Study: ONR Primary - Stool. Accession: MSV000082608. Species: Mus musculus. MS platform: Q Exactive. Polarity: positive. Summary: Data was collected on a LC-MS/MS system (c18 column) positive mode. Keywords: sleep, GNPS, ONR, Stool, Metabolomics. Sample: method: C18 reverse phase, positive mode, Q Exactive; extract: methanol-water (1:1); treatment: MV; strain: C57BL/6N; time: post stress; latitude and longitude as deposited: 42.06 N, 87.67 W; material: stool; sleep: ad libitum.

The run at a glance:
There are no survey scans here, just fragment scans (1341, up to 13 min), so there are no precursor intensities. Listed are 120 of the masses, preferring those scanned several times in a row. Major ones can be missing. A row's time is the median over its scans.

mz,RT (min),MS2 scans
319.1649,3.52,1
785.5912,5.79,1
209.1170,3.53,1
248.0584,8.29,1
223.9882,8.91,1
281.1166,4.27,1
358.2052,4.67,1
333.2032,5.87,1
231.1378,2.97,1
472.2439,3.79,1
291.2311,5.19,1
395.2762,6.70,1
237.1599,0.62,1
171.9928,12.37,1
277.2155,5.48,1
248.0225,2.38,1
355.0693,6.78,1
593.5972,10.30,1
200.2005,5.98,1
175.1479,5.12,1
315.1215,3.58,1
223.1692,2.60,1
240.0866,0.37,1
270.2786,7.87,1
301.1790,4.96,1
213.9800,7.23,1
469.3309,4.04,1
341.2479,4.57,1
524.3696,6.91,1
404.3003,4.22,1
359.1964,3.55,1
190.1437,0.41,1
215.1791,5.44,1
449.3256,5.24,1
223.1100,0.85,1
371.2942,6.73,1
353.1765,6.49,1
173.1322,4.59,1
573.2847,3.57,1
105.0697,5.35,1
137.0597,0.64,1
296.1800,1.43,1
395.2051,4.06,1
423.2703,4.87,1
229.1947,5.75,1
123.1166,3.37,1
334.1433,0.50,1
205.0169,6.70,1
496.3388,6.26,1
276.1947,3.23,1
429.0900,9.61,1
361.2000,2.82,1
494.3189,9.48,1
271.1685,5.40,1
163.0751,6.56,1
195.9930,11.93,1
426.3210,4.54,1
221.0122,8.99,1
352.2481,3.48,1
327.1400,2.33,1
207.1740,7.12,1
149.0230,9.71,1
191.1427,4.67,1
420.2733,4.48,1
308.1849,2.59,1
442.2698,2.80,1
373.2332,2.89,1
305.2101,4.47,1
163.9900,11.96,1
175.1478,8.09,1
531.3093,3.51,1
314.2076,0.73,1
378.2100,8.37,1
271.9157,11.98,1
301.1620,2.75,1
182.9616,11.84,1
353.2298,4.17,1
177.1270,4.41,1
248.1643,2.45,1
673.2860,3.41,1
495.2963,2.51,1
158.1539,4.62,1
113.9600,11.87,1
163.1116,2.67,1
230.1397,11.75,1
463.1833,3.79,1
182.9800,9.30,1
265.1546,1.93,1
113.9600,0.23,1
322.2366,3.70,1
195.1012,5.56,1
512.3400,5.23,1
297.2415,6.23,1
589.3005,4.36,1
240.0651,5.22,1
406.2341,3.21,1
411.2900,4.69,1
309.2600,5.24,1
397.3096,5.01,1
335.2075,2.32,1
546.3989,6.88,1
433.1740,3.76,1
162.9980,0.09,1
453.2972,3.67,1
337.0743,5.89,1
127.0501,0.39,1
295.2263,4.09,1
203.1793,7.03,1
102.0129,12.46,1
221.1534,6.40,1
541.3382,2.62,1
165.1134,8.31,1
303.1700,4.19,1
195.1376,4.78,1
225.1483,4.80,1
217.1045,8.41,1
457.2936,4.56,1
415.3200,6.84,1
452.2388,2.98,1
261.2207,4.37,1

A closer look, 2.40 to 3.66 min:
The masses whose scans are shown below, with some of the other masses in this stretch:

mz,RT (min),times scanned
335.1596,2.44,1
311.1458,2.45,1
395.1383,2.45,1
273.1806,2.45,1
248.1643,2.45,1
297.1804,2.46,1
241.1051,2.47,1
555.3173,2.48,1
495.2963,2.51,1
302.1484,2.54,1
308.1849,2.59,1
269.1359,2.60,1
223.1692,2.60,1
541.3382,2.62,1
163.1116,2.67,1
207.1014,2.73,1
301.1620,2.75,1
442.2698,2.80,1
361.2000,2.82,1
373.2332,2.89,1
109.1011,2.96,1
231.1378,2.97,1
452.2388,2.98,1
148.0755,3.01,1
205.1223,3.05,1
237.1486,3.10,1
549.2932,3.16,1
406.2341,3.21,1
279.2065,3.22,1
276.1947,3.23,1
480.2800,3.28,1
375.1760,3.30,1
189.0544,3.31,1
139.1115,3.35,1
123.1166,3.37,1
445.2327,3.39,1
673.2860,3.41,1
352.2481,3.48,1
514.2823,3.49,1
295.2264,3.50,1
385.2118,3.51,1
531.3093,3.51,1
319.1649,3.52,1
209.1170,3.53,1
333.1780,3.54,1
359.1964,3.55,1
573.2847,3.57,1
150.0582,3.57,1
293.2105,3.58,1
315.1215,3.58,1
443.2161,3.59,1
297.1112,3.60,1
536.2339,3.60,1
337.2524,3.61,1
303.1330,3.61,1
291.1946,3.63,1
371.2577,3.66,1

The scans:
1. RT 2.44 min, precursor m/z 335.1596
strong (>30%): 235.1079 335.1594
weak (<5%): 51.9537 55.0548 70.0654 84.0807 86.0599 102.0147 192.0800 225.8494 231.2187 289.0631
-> Best ion formula, uncertain: C17H23N2O5+.

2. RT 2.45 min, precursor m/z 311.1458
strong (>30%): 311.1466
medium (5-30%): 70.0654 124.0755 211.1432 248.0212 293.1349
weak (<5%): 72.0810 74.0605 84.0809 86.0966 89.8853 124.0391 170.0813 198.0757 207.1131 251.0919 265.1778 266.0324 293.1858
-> Best ion formula, uncertain: C12H19N6O4+. Another ion of the same compound would help confirm this.

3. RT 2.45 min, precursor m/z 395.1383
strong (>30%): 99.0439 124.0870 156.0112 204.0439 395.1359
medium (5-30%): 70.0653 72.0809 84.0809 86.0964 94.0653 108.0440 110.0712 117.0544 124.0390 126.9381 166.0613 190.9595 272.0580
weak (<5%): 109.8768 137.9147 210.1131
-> C17H23N4O5S+; most likely C17H22N4O5S as [M+H]+. No structure assigned. Class: Benzene and substituted derivatives. A better scan would help confirm this.

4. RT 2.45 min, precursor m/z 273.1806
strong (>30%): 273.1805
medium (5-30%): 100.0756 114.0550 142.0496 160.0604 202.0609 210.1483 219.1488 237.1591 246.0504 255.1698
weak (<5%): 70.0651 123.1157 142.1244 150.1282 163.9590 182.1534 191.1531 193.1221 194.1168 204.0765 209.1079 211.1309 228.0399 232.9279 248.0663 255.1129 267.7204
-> Best ion formula, uncertain: C13H25N2O4+. A better scan would help confirm this.

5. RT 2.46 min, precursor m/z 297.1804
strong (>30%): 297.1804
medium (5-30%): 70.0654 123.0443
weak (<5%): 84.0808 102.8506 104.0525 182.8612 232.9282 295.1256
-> C15H25N2O4+; most likely C15H24N2O4 as [M+H]+. No structure assigned. A better scan would help confirm this.

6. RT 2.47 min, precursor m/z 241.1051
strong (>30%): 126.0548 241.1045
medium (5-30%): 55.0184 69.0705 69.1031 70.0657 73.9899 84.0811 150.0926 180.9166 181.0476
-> Low-mass fragments fit 84.0811 C5H10N+, 70.0657 C4H8N+, 69.0705 C5H9+, 55.0184 C3H3O+. Commonly read as 84.0811 (lysine or pipecolate immonium), though other structures fit.

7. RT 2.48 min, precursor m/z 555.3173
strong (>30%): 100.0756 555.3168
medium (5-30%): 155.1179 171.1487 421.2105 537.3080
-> Best ion formula, uncertain: C30H43N4O6+. A better scan would help confirm this.

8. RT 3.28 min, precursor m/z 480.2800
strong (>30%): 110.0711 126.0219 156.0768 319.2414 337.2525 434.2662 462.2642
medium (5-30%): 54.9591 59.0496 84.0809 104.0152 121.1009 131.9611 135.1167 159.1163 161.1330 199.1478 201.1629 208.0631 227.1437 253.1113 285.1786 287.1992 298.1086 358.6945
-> Low-mass fragments fit 156.0768 C6H10N3O2+, 135.1167 C10H15+, 121.1009 C9H13+, 110.0711 C5H8N3+, 84.0809 C5H10N+. Commonly read as 110.0711 (histidine immonium), though other structures fit.

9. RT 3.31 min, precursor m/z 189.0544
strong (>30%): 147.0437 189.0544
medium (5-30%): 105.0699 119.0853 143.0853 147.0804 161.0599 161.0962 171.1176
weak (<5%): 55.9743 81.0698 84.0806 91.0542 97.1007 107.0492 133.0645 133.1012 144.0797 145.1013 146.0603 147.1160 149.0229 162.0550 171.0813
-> Ion formula C11H9O3+; adduct and structure open.

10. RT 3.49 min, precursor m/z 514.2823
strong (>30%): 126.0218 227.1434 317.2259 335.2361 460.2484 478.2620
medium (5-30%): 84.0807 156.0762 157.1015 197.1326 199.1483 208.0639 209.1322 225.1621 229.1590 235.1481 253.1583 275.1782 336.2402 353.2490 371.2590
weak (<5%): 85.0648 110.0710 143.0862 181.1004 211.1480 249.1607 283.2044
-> Tentatively 7-oxo-taurodeoxycholate, CC(CCC(=O)NCCS(=O)(=O)O)C1CCC2C3C(=O)CC4CC(O)CCC4(C)C3CC(O)C12C (C26H43NO7S, [M+H]+).
Ranked candidates for C26H43NO7S [M+H]+: 7-oxo-taurodeoxycholate, CC(CCC(=O)NCCS(=O)(=O)O)C1CCC2C3C(=O)CC4CC(O)CCC4(C)C3CC(O)C12C 0.53; something else 0.47

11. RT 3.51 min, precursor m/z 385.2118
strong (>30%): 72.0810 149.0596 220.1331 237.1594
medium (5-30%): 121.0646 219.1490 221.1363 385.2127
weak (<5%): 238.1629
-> Ion formula C22H29N2O4+; adduct and structure open.

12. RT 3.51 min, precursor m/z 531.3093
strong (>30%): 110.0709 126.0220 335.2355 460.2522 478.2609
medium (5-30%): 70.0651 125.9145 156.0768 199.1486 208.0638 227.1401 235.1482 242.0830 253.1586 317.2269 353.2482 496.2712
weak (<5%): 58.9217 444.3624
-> Comes out with scan 10, and together they fit one molecule, C26H43NO7S, as [M+H]+ there and [M+NH4]+ here. That would make the ion C26H47N2O7S+.
Ranked candidates for C26H43NO7S [M+NH4]+: 7-oxo-taurodeoxycholate, CC(CCC(=O)NCCS(=O)(=O)O)C1CCC2C3C(=O)CC4CC(O)CCC4(C)C3CC(O)C12C 0.44; something else 0.56

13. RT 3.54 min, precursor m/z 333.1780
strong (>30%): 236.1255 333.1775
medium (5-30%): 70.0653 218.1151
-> C16H26N2NaO4+; most likely C16H26N2O4 as [M+Na]+. No structure assigned.

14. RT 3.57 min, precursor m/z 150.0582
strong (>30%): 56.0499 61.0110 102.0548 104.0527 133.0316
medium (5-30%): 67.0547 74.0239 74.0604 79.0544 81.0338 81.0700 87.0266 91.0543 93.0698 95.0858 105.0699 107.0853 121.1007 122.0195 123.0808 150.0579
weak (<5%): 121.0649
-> Formula C5H11NO2S, ion [M+H]+. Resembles Methionine (C(N)(CCSC)C(=O)O) but not peak for peak; possibly an isomer. Class: Organic acids and derivatives / Carboxylic acids and derivatives.

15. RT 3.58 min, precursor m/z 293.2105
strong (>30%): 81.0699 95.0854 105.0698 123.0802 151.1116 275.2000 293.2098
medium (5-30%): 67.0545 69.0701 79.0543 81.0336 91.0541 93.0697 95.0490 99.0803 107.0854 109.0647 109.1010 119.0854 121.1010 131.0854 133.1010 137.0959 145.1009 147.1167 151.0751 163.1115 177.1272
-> Ion formula C18H29O3+; adduct and structure open. Class: Fatty Acyls.

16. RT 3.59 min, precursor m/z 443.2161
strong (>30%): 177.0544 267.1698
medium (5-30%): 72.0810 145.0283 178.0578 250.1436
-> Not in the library, but it fragments like Diferuloyl putrescine (COc1cc(C=CC(=O)NCCCCNC(=O)C=Cc2ccc(O)c(OC)c2)ccc1O) offset by +2.0157 = +H2. Ion C24H31N2O6+, neutral C24H30N2O6. Most simply two more hydrogens (a reduced form), position undetermined. The link is tentative.

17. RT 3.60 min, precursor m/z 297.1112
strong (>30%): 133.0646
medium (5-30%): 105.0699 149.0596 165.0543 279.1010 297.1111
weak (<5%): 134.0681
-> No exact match. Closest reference: Enterolactone, O=C1OCC(Cc2cccc(O)c2)C1Cc1cccc(O)c1 ([M+H-H2O]+ 281.1172), shifted by +15.9949 (+O). Ion formula C18H17O4+. Suggests an extra oxygen (hydroxylated or oxidized form). The scaffold is a hypothesis.

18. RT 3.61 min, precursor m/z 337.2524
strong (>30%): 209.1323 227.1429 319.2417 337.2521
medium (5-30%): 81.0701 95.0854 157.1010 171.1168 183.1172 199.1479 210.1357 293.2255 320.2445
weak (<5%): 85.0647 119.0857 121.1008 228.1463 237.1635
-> Best ion formula, uncertain: C24H33O+.

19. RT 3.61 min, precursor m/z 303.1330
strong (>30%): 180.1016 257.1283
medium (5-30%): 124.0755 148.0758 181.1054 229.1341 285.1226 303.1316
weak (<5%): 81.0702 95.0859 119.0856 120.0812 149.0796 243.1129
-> C16H19N2O4+; most likely C16H18N2O4 as [M+H]+. No structure assigned.
Ranked candidates for C16H18N2O4 [M+H]+: C=CC1=C(C)C(=CC2=C(C)C(CCC(=O)O)C(=O)N2)NC1=O 0.17; something else 0.83

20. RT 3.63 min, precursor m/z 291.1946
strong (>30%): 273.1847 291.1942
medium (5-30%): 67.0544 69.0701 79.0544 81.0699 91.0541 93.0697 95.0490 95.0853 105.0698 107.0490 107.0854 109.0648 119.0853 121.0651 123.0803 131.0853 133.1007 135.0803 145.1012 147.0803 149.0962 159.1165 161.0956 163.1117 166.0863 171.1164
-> Ion formula C18H27O3+; adduct and structure open.

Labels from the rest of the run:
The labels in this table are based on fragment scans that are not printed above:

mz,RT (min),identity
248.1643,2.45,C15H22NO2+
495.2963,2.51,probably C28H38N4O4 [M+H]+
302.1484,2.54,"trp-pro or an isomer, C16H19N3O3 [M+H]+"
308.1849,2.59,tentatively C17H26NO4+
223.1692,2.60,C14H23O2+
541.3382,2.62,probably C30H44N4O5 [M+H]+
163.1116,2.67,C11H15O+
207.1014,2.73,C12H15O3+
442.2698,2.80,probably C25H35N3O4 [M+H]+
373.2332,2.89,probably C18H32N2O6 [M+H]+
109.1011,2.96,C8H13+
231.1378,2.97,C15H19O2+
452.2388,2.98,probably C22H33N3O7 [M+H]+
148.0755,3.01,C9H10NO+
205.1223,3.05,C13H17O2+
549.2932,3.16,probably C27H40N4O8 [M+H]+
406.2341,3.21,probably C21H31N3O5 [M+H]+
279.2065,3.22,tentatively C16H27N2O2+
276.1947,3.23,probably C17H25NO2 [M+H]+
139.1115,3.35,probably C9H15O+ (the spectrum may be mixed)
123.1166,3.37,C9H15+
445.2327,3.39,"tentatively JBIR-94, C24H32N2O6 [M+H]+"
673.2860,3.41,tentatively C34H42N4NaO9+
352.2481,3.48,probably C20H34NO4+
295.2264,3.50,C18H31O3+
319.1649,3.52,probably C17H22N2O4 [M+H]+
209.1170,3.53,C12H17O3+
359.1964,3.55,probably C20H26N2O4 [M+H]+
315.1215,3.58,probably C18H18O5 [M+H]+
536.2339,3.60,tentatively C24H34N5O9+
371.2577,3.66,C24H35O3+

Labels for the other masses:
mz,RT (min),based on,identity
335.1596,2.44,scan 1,tentatively C17H23N2O5+
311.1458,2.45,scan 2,tentatively C12H19N6O4+
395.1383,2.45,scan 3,probably C17H22N4O5S [M+H]+
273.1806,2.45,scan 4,tentatively C13H25N2O4+
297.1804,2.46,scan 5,probably C15H24N2O4 [M+H]+
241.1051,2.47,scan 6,unassigned
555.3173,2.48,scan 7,tentatively C30H43N4O6+
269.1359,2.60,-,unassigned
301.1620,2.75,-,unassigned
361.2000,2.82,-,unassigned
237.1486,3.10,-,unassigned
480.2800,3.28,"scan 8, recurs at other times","unassigned (perhaps background, or a peak's tail)"
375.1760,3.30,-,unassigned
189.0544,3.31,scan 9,C11H9O3+
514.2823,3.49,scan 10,"tentatively 7-oxo-taurodeoxycholate, C26H43NO7S [M+H]+"
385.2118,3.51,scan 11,C22H29N2O4+
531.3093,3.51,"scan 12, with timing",probably [M+NH4]+ of the molecule that gives 514.2823 (tentatively 7-oxo-taurodeoxycholate)
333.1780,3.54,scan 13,probably C16H26N2O4 [M+Na]+
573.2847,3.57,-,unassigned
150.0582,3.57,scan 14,"tentatively Methionine or an isomer, C5H11NO2S [M+H]+"
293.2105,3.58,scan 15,C18H29O3+
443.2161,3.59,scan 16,C24H31N2O6+
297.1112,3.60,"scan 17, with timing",probably [M+H-H2O]+ of the molecule that gives 315.1215 (C18H18O5)
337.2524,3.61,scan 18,tentatively C24H33O+
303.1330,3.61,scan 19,probably C16H18N2O4 [M+H]+
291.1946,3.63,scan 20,C18H27O3+

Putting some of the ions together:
- At 3.49 min, 2 masses probably come from one molecule, tentatively 7-oxo-taurodeoxycholate (C26H43NO7S): 514.2823 [M+H]+ and 531.3093 [M+NH4]+.
- At 3.58 min, 2 masses probably come from one molecule, C18H18O5: 315.1215 [M+H]+ and 297.1112 [M+H-H2O]+.